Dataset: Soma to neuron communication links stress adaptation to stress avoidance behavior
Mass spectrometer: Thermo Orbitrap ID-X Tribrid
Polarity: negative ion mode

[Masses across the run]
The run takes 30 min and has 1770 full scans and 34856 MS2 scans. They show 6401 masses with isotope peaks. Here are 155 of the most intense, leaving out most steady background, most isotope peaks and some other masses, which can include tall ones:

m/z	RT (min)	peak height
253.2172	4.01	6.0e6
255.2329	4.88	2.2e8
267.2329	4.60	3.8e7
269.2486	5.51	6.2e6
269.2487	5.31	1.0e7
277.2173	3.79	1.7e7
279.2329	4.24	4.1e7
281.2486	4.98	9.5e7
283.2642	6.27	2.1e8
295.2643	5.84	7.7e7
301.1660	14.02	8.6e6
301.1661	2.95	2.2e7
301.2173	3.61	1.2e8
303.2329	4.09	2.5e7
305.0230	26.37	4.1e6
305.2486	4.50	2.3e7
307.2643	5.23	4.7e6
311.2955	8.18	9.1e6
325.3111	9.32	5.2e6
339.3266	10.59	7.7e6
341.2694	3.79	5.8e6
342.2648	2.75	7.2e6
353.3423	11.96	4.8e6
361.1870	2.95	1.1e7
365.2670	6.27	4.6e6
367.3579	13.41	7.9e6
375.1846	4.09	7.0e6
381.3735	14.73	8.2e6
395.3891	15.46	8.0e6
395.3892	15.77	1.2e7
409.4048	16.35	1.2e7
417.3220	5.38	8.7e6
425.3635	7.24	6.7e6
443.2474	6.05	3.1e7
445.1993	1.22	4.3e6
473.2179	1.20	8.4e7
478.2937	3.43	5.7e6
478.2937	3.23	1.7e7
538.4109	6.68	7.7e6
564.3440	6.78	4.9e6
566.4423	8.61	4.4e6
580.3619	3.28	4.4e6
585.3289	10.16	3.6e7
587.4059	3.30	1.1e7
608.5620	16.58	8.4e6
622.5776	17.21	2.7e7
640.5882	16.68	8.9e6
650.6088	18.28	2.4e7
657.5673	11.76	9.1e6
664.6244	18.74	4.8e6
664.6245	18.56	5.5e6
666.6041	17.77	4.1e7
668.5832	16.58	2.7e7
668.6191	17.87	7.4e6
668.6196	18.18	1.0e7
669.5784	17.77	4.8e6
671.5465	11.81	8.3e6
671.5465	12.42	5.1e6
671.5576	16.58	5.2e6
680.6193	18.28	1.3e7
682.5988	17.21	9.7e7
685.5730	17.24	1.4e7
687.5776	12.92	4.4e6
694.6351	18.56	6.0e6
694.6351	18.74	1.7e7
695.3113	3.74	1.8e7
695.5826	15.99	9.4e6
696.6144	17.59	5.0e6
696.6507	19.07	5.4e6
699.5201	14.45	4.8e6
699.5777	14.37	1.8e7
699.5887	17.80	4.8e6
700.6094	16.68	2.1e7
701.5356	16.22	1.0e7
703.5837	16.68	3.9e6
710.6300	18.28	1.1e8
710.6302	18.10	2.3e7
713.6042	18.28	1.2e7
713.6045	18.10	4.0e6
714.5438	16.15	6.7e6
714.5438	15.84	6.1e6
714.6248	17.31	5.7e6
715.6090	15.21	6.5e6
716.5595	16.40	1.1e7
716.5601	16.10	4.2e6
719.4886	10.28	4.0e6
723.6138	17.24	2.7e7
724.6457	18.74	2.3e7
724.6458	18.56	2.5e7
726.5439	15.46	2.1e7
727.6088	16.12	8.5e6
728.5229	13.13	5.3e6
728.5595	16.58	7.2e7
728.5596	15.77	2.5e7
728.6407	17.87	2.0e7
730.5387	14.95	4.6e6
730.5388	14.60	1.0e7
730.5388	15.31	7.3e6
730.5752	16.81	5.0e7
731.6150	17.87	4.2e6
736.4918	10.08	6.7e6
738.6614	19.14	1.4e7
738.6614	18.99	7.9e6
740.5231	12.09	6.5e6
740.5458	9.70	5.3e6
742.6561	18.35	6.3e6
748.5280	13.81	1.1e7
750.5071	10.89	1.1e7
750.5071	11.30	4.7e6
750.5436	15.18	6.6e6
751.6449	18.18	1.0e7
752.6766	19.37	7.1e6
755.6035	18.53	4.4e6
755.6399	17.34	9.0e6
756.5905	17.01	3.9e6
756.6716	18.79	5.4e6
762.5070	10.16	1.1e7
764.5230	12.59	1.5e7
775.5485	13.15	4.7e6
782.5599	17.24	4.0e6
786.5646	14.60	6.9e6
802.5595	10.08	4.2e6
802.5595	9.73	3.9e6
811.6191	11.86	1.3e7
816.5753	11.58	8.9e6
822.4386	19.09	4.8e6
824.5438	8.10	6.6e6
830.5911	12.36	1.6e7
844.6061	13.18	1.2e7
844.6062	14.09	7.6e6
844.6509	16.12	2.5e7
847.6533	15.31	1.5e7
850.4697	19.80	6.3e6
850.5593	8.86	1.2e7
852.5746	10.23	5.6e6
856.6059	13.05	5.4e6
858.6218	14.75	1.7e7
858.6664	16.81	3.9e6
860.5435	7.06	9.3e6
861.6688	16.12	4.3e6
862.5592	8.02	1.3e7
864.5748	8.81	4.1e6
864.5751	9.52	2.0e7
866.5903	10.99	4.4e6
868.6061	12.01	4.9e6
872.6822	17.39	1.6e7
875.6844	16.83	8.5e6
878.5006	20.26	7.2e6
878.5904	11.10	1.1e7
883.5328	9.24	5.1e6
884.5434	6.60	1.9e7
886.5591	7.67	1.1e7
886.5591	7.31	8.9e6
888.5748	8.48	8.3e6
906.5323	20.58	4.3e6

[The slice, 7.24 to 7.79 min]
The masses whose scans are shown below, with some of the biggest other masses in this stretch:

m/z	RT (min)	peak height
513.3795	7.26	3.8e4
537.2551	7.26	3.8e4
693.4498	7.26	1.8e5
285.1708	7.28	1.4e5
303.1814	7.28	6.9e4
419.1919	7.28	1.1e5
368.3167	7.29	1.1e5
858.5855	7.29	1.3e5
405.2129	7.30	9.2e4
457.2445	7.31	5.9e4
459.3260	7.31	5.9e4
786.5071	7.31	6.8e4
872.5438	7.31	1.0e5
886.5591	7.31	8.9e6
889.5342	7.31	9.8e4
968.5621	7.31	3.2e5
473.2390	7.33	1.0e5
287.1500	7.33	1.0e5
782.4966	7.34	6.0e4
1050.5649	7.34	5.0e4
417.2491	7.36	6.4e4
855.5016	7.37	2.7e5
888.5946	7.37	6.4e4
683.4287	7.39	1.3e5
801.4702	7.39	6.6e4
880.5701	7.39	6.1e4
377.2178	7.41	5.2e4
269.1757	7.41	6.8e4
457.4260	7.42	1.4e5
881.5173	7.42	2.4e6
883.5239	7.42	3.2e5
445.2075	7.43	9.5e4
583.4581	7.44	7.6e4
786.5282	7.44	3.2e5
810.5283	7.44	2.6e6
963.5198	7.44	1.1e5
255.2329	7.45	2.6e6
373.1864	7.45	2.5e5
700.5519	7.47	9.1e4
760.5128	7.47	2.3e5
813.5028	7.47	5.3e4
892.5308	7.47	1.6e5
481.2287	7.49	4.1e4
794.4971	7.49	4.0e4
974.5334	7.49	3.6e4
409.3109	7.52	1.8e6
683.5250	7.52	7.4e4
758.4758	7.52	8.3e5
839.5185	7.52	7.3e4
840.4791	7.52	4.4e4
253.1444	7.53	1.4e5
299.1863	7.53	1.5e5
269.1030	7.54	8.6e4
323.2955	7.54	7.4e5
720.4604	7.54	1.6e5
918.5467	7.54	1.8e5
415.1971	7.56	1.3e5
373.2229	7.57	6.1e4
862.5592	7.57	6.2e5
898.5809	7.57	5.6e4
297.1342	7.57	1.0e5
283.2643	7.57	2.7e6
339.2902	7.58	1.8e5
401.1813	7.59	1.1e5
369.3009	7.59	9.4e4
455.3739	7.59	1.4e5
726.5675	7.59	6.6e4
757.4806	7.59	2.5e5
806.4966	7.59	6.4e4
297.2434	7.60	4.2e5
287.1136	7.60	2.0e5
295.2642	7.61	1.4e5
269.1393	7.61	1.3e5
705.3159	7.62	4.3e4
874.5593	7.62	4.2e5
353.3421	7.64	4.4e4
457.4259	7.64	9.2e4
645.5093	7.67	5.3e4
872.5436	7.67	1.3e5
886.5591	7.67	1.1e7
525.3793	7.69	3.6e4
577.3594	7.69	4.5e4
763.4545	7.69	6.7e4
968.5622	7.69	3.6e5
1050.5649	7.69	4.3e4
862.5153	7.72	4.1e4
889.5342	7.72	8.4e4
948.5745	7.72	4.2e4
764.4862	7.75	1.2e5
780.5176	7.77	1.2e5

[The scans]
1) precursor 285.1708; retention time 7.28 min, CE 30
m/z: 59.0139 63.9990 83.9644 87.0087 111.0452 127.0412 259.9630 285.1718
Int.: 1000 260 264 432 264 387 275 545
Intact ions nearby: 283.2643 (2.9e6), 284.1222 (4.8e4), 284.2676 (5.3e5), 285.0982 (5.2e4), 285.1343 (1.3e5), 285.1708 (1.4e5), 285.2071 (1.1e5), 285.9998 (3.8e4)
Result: Ion formula C15H25O5-; adduct and structure open. A better scan would help confirm this. The spectrum may be mixed.
Assigned peaks:
59.0139: C2H3O2-
87.0087: C3H3O3-
111.0452: C6H7O2-
285.1718: C15H25O5- (precursor)

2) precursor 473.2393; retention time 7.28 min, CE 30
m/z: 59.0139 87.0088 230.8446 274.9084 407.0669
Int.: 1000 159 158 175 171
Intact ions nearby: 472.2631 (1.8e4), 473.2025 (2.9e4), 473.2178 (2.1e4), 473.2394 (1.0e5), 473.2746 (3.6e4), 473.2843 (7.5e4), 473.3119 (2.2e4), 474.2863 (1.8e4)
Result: Best ion formula, uncertain: C23H37O10-. A better scan would help confirm this. The spectrum may be mixed.
Assigned peaks:
59.0139: C2H3O2-
87.0088: C3H3O3-

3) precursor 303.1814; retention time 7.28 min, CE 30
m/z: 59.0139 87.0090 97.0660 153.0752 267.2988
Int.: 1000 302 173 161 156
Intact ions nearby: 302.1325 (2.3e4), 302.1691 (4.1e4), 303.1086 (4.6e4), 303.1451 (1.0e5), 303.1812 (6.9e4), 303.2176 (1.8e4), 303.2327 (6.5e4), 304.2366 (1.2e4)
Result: Best ion formula, uncertain: C15H27O6-. The spectrum may be mixed.
Assigned peaks:
59.0139: C2H3O2-
87.0090: C3H3O3-
97.0660: C6H9O-

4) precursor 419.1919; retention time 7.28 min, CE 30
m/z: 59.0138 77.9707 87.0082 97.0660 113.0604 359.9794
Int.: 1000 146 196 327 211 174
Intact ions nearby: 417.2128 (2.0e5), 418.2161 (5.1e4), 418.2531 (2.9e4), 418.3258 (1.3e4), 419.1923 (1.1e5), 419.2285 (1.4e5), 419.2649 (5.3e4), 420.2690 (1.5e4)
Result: Ion formula C19H31O10-; adduct and structure open. A better scan would help confirm this. The spectrum may be mixed.
Assigned peaks:
59.0138: C2H3O2-
87.0082: C3H3O3-
97.0660: C6H9O-
113.0604: C6H9O2-

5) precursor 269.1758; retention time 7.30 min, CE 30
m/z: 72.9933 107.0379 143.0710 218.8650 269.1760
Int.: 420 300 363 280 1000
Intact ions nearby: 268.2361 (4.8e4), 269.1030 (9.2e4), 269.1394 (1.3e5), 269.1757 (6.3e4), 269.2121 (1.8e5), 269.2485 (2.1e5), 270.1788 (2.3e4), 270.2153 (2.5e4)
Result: Best ion formula, uncertain: C15H25O4-. The spectrum may be mixed.
Assigned peaks:
72.9933: C2HO3-
143.0710: C7H11O3-
269.1760: C15H25O4- (precursor)

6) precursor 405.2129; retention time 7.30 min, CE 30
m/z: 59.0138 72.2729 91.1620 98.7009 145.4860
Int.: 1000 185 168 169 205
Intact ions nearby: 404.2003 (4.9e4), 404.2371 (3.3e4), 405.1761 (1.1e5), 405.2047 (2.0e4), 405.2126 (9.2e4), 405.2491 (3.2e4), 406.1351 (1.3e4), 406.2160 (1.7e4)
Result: Best ion formula, uncertain: C19H33O9-. A better scan would help confirm this. The spectrum may be mixed.
Assigned peaks:
59.0138: C2H3O2-

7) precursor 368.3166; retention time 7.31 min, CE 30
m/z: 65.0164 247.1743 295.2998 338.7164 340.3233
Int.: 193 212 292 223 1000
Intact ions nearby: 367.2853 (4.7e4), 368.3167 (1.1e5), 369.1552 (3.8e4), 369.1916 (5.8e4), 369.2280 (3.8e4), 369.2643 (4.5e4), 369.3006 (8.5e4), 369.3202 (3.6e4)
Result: Ion formula C22H42NO3-; adduct and structure open.

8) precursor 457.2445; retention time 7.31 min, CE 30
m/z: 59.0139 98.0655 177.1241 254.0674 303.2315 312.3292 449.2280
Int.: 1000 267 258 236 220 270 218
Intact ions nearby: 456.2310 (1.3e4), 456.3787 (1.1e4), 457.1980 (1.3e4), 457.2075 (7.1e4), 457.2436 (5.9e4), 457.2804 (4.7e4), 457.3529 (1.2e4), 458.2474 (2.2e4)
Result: Best ion formula, uncertain: C23H37O9-. A better scan would help confirm this. Some main peaks are unassigned, so the spectrum may be mixed. The spectrum may be mixed.

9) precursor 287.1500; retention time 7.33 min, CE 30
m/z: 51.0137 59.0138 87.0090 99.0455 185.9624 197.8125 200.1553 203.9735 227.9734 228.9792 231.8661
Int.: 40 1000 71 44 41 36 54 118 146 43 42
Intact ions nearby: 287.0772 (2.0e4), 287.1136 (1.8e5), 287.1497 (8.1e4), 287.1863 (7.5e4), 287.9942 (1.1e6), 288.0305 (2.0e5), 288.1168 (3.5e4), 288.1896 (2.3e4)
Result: Best ion formula, uncertain: C14H23O6-. The spectrum may be mixed.
Assigned peaks:
59.0138: C2H3O2-
87.0090: C3H3O3-
99.0455: C5H7O2-

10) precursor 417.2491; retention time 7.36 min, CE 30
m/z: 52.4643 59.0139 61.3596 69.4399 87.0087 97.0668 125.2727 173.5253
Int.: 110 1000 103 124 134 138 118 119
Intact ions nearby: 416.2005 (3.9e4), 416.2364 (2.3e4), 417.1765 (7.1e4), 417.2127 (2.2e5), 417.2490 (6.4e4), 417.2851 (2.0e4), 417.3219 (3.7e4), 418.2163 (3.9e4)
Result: Best ion formula, uncertain: C21H37O8-. The spectrum may be mixed.
Assigned peaks:
59.0139: C2H3O2-
87.0087: C3H3O3-
97.0668: C6H9O-

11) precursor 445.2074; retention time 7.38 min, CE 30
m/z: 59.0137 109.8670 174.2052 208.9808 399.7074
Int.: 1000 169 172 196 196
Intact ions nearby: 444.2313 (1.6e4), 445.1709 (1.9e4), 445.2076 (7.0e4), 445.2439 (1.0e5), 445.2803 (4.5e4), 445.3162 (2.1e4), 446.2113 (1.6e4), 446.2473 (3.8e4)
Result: Best ion formula, uncertain: C21H33O10-. A better scan would help confirm this. The spectrum may be mixed.
Assigned peaks:
59.0137: C2H3O2-

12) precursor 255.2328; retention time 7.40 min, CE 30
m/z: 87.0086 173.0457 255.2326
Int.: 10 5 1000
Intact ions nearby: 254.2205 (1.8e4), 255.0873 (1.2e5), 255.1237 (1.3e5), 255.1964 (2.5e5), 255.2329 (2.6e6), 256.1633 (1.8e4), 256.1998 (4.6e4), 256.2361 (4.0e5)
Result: Best ion formula, uncertain: C16H31O2-. A better scan would help confirm this.

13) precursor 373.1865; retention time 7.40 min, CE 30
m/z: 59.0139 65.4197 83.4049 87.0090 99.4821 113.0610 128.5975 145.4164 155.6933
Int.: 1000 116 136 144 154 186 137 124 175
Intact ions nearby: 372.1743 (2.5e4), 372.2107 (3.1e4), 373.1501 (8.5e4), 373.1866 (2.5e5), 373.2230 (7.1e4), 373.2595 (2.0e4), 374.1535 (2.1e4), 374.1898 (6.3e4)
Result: Ion formula C18H29O8-; adduct and structure open.
Assigned peaks:
59.0139: C2H3O2-
87.0090: C3H3O3-
113.0610: C6H9O2-

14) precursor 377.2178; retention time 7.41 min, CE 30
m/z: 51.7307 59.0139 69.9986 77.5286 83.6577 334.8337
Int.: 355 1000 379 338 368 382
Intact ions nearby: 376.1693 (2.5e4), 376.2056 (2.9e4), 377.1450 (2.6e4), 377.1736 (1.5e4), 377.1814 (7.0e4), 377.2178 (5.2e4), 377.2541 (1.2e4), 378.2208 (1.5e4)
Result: Ion formula C18H33O8-; adduct and structure open. A better scan would help confirm this. Some main peaks are unassigned, so the spectrum may be mixed. The spectrum may be mixed.

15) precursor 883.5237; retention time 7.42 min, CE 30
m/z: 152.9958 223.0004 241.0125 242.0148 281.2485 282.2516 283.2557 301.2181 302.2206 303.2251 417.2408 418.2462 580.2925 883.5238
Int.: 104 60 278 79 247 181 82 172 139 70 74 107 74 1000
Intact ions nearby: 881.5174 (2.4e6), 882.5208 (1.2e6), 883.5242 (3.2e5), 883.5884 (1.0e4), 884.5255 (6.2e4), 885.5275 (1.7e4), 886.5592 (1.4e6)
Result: Probably PI 38:6, C47H79O13P, as [M-H]-. What was isolated is the M+2 isotope of that ion.

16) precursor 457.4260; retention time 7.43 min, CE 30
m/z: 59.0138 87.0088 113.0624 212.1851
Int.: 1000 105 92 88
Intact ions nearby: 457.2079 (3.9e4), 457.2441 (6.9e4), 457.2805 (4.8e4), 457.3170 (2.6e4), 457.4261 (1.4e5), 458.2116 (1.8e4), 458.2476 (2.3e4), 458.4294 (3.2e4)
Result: Best ion formula, uncertain: C28H57O4-. A better scan would help confirm this. The spectrum may be mixed.
Assigned peaks:
59.0138: C2H3O2-
87.0088: C3H3O3-

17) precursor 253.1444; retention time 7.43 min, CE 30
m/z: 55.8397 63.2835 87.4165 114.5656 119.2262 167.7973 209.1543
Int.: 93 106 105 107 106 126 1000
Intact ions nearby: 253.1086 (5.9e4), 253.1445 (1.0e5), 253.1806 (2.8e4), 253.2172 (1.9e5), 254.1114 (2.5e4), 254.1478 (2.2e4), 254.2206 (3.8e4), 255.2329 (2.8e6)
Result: C14H21O4-; most likely C14H22O4 as [M-H]-. No structure assigned. A better scan would help confirm this. The spectrum may be mixed.
Structure candidates for C14H22O4 [M-H]-, most likely first:
C=C1C(=O)OC(CCCCCCCC)C1C(=O)O: 0.23
none of these: 0.77
Assigned peaks:
209.1543: C13H21O2- loss of CO2

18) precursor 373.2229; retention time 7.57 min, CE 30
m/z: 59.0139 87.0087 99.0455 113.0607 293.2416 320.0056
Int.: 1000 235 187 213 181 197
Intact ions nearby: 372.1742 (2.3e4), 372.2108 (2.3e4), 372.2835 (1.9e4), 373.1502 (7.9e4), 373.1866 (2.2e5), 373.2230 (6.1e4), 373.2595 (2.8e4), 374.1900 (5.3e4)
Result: Ion formula C19H33O7-; adduct and structure open.
Assigned peaks:
59.0139: C2H3O2-
87.0087: C3H3O3-
99.0455: C5H7O2-
113.0607: C6H9O2-

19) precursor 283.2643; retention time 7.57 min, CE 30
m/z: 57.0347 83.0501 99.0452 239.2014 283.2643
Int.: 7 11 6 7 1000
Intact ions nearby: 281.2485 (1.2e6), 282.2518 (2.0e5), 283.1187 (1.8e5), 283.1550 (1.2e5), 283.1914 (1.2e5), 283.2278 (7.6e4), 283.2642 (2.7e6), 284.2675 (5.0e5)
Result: C18H35O2-; most likely C18H36O2 as [M-H]-. No structure assigned. Class: Fatty Acyls.
Assigned peaks:
57.0347: C3H5O-
83.0501: C5H7O-
99.0452: C5H7O2-
239.2014: C15H27O2- loss of C3H8
283.2643: C18H35O2- (precursor)

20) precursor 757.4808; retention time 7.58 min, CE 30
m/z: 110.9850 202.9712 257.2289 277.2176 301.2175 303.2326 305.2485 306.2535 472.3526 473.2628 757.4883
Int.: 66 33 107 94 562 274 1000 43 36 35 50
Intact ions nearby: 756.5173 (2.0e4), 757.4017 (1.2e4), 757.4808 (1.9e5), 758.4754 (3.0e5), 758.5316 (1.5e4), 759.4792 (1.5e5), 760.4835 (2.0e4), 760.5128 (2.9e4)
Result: C44H70O8P-; most likely C44H71O8P as [M-H]-. No structure assigned. Class: Glycerophospholipids.
Structure candidates for C44H71O8P [M-H]-, most likely first:
CCC=CCC=CCC=CCC=CCC=CCCCC(=O)OC(COC(=O)CCCC=CCC=CCC=CCCCCCCCC)COP(=O)(O)OC (in silico): 0.14
none of these: 0.86
Assigned peaks:
110.9850: CH4O4P-
277.2176: C18H29O2-
301.2175: C20H29O2-
303.2326: C20H31O2-
305.2485: C20H33O2-
757.4883: C44H70O8P- (precursor)

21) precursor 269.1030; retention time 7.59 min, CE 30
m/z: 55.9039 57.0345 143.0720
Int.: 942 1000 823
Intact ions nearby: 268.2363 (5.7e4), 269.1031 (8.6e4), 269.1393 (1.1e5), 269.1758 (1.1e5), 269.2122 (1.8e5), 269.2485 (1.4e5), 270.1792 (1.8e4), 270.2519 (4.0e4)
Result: Ion formula C13H17O6-; adduct and structure open.
Assigned peaks:
57.0345: C3H5O-
143.0720: C7H11O3-

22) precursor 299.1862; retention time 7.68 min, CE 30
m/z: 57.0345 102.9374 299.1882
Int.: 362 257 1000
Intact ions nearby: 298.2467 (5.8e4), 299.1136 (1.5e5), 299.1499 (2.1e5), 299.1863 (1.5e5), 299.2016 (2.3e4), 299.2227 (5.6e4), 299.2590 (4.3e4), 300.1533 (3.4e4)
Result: Best ion formula, uncertain: C16H27O5-. A better scan would help confirm this. The spectrum may be mixed.
Assigned peaks:
57.0345: C3H5O-
299.1882: C16H27O5- (precursor)

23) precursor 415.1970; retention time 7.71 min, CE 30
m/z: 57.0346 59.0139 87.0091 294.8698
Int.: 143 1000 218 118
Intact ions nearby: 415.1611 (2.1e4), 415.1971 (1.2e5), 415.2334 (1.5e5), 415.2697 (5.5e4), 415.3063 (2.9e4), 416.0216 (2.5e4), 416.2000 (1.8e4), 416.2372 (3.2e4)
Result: Best ion formula, uncertain: C20H31O9-. The spectrum may be mixed.
Assigned peaks:
57.0346: C3H5O-
59.0139: C2H3O2-
87.0091: C3H3O3-

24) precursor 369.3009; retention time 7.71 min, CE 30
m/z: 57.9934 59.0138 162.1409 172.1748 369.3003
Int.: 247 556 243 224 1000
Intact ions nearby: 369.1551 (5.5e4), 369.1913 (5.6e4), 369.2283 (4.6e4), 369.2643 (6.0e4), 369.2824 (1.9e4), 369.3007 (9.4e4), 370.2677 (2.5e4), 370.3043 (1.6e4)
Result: Ion formula C22H41O4-; adduct and structure open.
Assigned peaks:
59.0138: C2H3O2-
162.1409: C12H18-•
369.3003: C22H41O4- (precursor)

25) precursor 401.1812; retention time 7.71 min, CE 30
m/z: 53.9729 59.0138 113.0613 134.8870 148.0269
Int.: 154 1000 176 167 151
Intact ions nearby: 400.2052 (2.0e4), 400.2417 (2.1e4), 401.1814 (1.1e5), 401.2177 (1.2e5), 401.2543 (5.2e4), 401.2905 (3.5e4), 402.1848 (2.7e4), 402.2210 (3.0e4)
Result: Best ion formula, uncertain: C19H29O9-. The spectrum may be mixed.
Assigned peaks:
59.0138: C2H3O2-
113.0613: C6H9O2-

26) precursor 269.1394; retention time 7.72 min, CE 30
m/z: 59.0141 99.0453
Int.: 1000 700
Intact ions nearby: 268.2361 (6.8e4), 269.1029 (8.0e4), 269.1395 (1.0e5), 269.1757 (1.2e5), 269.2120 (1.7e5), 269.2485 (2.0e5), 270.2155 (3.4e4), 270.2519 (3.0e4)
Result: Ion formula C14H21O5-; adduct and structure open. A better scan would help confirm this. The spectrum may be mixed.
Assigned peaks:
59.0141: C2H3O2-
99.0453: C5H7O2-

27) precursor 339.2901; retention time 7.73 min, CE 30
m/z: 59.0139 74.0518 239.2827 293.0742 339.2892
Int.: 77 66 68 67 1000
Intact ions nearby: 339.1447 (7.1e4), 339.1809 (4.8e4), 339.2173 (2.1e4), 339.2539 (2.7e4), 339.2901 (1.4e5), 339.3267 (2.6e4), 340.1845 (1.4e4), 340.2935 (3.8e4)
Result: Best ion formula, uncertain: C21H39O3-. A better scan would help confirm this. The spectrum may be mixed.

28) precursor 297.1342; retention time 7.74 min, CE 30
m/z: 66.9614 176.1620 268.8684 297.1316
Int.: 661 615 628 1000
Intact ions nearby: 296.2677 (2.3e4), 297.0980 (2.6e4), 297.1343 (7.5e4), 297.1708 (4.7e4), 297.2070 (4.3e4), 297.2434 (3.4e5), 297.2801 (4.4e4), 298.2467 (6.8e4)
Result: Ion formula C15H21O6-; adduct and structure open. A better scan would help confirm this. The spectrum may be mixed.

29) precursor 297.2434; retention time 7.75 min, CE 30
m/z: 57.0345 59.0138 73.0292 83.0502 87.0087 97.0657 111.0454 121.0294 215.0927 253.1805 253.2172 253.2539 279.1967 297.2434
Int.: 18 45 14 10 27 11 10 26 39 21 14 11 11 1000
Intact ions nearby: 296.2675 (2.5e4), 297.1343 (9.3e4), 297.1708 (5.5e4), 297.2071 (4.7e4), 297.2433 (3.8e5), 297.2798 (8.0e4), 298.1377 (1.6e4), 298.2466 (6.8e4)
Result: C18H33O3-; most likely C18H34O3 as [M-H]-. No structure assigned.
Assigned peaks:
57.0345: C3H5O-
59.0138: C2H3O2-
73.0292: C3H5O2-
83.0502: C5H7O-
87.0087: C3H3O3-
97.0657: C6H9O-
111.0454: C6H7O2-
253.1805: C15H25O3- loss of C3H8
253.2172: C16H29O2- loss of C2H4O
253.2539: C17H33O- loss of CO2
297.2434: C18H33O3- (precursor)

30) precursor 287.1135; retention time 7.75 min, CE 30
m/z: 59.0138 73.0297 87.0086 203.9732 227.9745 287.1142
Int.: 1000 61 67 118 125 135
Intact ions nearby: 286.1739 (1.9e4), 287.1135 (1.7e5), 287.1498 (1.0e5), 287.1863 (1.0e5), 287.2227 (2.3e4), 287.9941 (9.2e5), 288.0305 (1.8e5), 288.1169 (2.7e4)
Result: Best ion formula, uncertain: C13H19O7-. The spectrum may be mixed.
Assigned peaks:
59.0138: C2H3O2-
73.0297: C3H5O2-
87.0086: C3H3O3-
287.1142: C13H19O7- (precursor)

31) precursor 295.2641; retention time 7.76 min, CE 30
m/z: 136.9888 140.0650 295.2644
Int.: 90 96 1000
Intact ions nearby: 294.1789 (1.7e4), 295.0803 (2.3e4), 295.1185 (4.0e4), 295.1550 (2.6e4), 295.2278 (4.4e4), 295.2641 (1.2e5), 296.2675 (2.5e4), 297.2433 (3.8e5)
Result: Ion formula C19H35O2-; adduct and structure open. A better scan would help confirm this. The spectrum may be mixed.

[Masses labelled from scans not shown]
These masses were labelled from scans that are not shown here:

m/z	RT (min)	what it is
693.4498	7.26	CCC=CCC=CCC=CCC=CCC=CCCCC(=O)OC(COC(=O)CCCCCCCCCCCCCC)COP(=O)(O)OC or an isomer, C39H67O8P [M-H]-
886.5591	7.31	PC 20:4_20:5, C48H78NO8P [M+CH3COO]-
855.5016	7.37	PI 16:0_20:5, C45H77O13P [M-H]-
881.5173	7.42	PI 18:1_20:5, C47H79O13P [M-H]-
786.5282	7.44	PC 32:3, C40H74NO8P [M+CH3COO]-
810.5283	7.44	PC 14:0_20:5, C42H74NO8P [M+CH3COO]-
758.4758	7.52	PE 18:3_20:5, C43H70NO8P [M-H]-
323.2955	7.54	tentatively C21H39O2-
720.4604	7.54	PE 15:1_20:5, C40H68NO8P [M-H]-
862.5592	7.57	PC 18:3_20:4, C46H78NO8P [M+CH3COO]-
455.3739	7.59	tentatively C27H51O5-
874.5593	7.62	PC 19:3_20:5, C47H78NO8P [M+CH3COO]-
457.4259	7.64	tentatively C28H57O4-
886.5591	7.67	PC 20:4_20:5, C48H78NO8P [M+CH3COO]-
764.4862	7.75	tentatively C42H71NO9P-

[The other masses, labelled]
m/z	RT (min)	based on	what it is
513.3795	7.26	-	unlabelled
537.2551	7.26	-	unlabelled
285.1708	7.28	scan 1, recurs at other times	probably C15H25O5- (the spectrum may be mixed) (perhaps background, or a peak's tail)
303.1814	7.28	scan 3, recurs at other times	tentatively C15H27O6- (the spectrum may be mixed) (perhaps background, or a peak's tail)
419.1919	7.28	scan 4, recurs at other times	probably C19H31O10- (the spectrum may be mixed) (perhaps background, or a peak's tail)
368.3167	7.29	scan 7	probably C22H42NO3-
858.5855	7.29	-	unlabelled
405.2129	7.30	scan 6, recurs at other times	tentatively C19H33O9- (the spectrum may be mixed) (perhaps background, or a peak's tail)
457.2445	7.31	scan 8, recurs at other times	tentatively C23H37O9- (the spectrum may be mixed) (perhaps background, or a peak's tail)
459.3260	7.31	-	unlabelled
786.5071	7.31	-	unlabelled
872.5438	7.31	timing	probably [M+HCOO]- of the molecule that gives 886.5591 (PC 20:4_20:5)
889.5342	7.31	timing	probably [M+NO3]- of the molecule that gives 886.5591 (PC 20:4_20:5)
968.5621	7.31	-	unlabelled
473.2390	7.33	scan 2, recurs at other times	tentatively C23H37O10- (the spectrum may be mixed) (perhaps background, or a peak's tail)
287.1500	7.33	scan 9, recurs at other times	tentatively C14H23O6- (the spectrum may be mixed) (perhaps background, or a peak's tail)
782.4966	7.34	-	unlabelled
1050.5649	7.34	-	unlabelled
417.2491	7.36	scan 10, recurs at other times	tentatively C21H37O8- (the spectrum may be mixed) (perhaps background, or a peak's tail)
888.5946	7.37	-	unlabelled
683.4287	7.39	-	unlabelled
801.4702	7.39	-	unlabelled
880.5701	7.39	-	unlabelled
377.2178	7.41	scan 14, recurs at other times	probably C18H33O8- (the spectrum may be mixed) (perhaps background, or a peak's tail)
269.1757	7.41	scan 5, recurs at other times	tentatively C15H25O4- (the spectrum may be mixed) (perhaps background, or a peak's tail)
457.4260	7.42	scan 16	tentatively C28H57O4- (the spectrum may be mixed)
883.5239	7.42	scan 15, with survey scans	probably an isotope peak of 881.5173
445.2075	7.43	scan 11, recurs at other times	tentatively C21H33O10- (the spectrum may be mixed) (perhaps background, or a peak's tail)
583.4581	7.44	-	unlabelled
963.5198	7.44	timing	probably [M-H+CH3COONa]- of the molecule that gives 881.5173 (PI 18:1_20:5)
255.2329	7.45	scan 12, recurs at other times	tentatively C16H31O2- (perhaps background, or a peak's tail)
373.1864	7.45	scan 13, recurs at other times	C18H29O8- (perhaps background, or a peak's tail)
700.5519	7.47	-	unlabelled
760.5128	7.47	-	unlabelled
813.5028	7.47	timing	probably [M+NO3]- of the molecule that gives 810.5283 (PC 14:0_20:5)
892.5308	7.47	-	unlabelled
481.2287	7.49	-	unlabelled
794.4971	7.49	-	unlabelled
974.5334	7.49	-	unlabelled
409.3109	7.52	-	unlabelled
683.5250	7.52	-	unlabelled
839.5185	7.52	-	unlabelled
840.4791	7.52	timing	probably [M-H+CH3COONa]- of the molecule that gives 758.4758 (PE 18:3_20:5)
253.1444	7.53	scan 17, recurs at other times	probably C14H22O4 [M-H]- (the spectrum may be mixed) (perhaps background, or a peak's tail)
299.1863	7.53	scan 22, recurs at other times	tentatively C16H27O5- (the spectrum may be mixed) (perhaps background, or a peak's tail)
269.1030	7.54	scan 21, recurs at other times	C13H17O6- (perhaps background, or a peak's tail)
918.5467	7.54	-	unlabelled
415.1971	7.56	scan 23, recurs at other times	tentatively C20H31O9- (the spectrum may be mixed) (perhaps background, or a peak's tail)
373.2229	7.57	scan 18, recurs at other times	C19H33O7- (perhaps background, or a peak's tail)
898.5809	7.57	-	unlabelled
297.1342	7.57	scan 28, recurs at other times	probably C15H21O6- (the spectrum may be mixed) (perhaps background, or a peak's tail)
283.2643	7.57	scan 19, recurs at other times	probably C18H36O2 [M-H]- (perhaps background, or a peak's tail)
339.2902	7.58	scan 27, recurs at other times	tentatively C21H39O3- (the spectrum may be mixed) (perhaps background, or a peak's tail)
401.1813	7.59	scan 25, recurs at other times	tentatively C19H29O9- (the spectrum may be mixed) (perhaps background, or a peak's tail)
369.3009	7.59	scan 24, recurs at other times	C22H41O4- (perhaps background, or a peak's tail)
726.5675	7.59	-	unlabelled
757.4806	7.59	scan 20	probably C44H71O8P [M-H]-
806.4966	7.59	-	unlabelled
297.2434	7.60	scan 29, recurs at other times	probably C18H34O3 [M-H]- (perhaps background, or a peak's tail)
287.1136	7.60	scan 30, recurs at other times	tentatively C13H19O7- (the spectrum may be mixed) (perhaps background, or a peak's tail)
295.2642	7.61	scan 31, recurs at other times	probably C19H35O2- (the spectrum may be mixed) (perhaps background, or a peak's tail)
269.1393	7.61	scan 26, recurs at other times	probably C14H21O5- (the spectrum may be mixed) (perhaps background, or a peak's tail)
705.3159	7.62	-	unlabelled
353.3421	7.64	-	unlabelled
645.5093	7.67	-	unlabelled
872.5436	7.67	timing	probably [M+HCOO]- of the molecule that gives 886.5591 (PC 20:4_20:5)
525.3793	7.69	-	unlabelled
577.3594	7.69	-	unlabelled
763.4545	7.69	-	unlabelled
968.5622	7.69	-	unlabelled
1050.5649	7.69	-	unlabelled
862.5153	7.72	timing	probably [M+Cl]- of the molecule that gives 886.5591 (PC 20:4_20:5)
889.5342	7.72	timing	probably [M+NO3]- of the molecule that gives 886.5591 (PC 20:4_20:5)
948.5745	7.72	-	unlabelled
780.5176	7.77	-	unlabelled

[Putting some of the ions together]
- At 7.31 min, 3 masses probably come from one molecule, PC 20:4_20:5 (C48H78NO8P): 886.5591 [M+CH3COO]-, 872.5438 [M+HCOO]- and 889.5342 [M+NO3]-.
- At 7.42 min, 2 masses probably come from one molecule, PI 18:1_20:5 (C47H79O13P): 881.5173 [M-H]- and 963.5198 [M-H+CH3COONa]-.
- At 7.44 min, 2 masses probably come from one molecule, PC 14:0_20:5 (C42H74NO8P): 810.5283 [M+CH3COO]- and 813.5028 [M+NO3]-.
- At 7.52 min, 2 masses probably come from one molecule, PE 18:3_20:5 (C43H70NO8P): 758.4758 [M-H]- and 840.4791 [M-H+CH3COONa]-.
- At 7.67 min, 4 masses probably come from one molecule, PC 20:4_20:5 (C48H78NO8P): 886.5591 [M+CH3COO]-, 872.5436 [M+HCOO]-, 862.5153 [M+Cl]- and 889.5342 [M+NO3]-.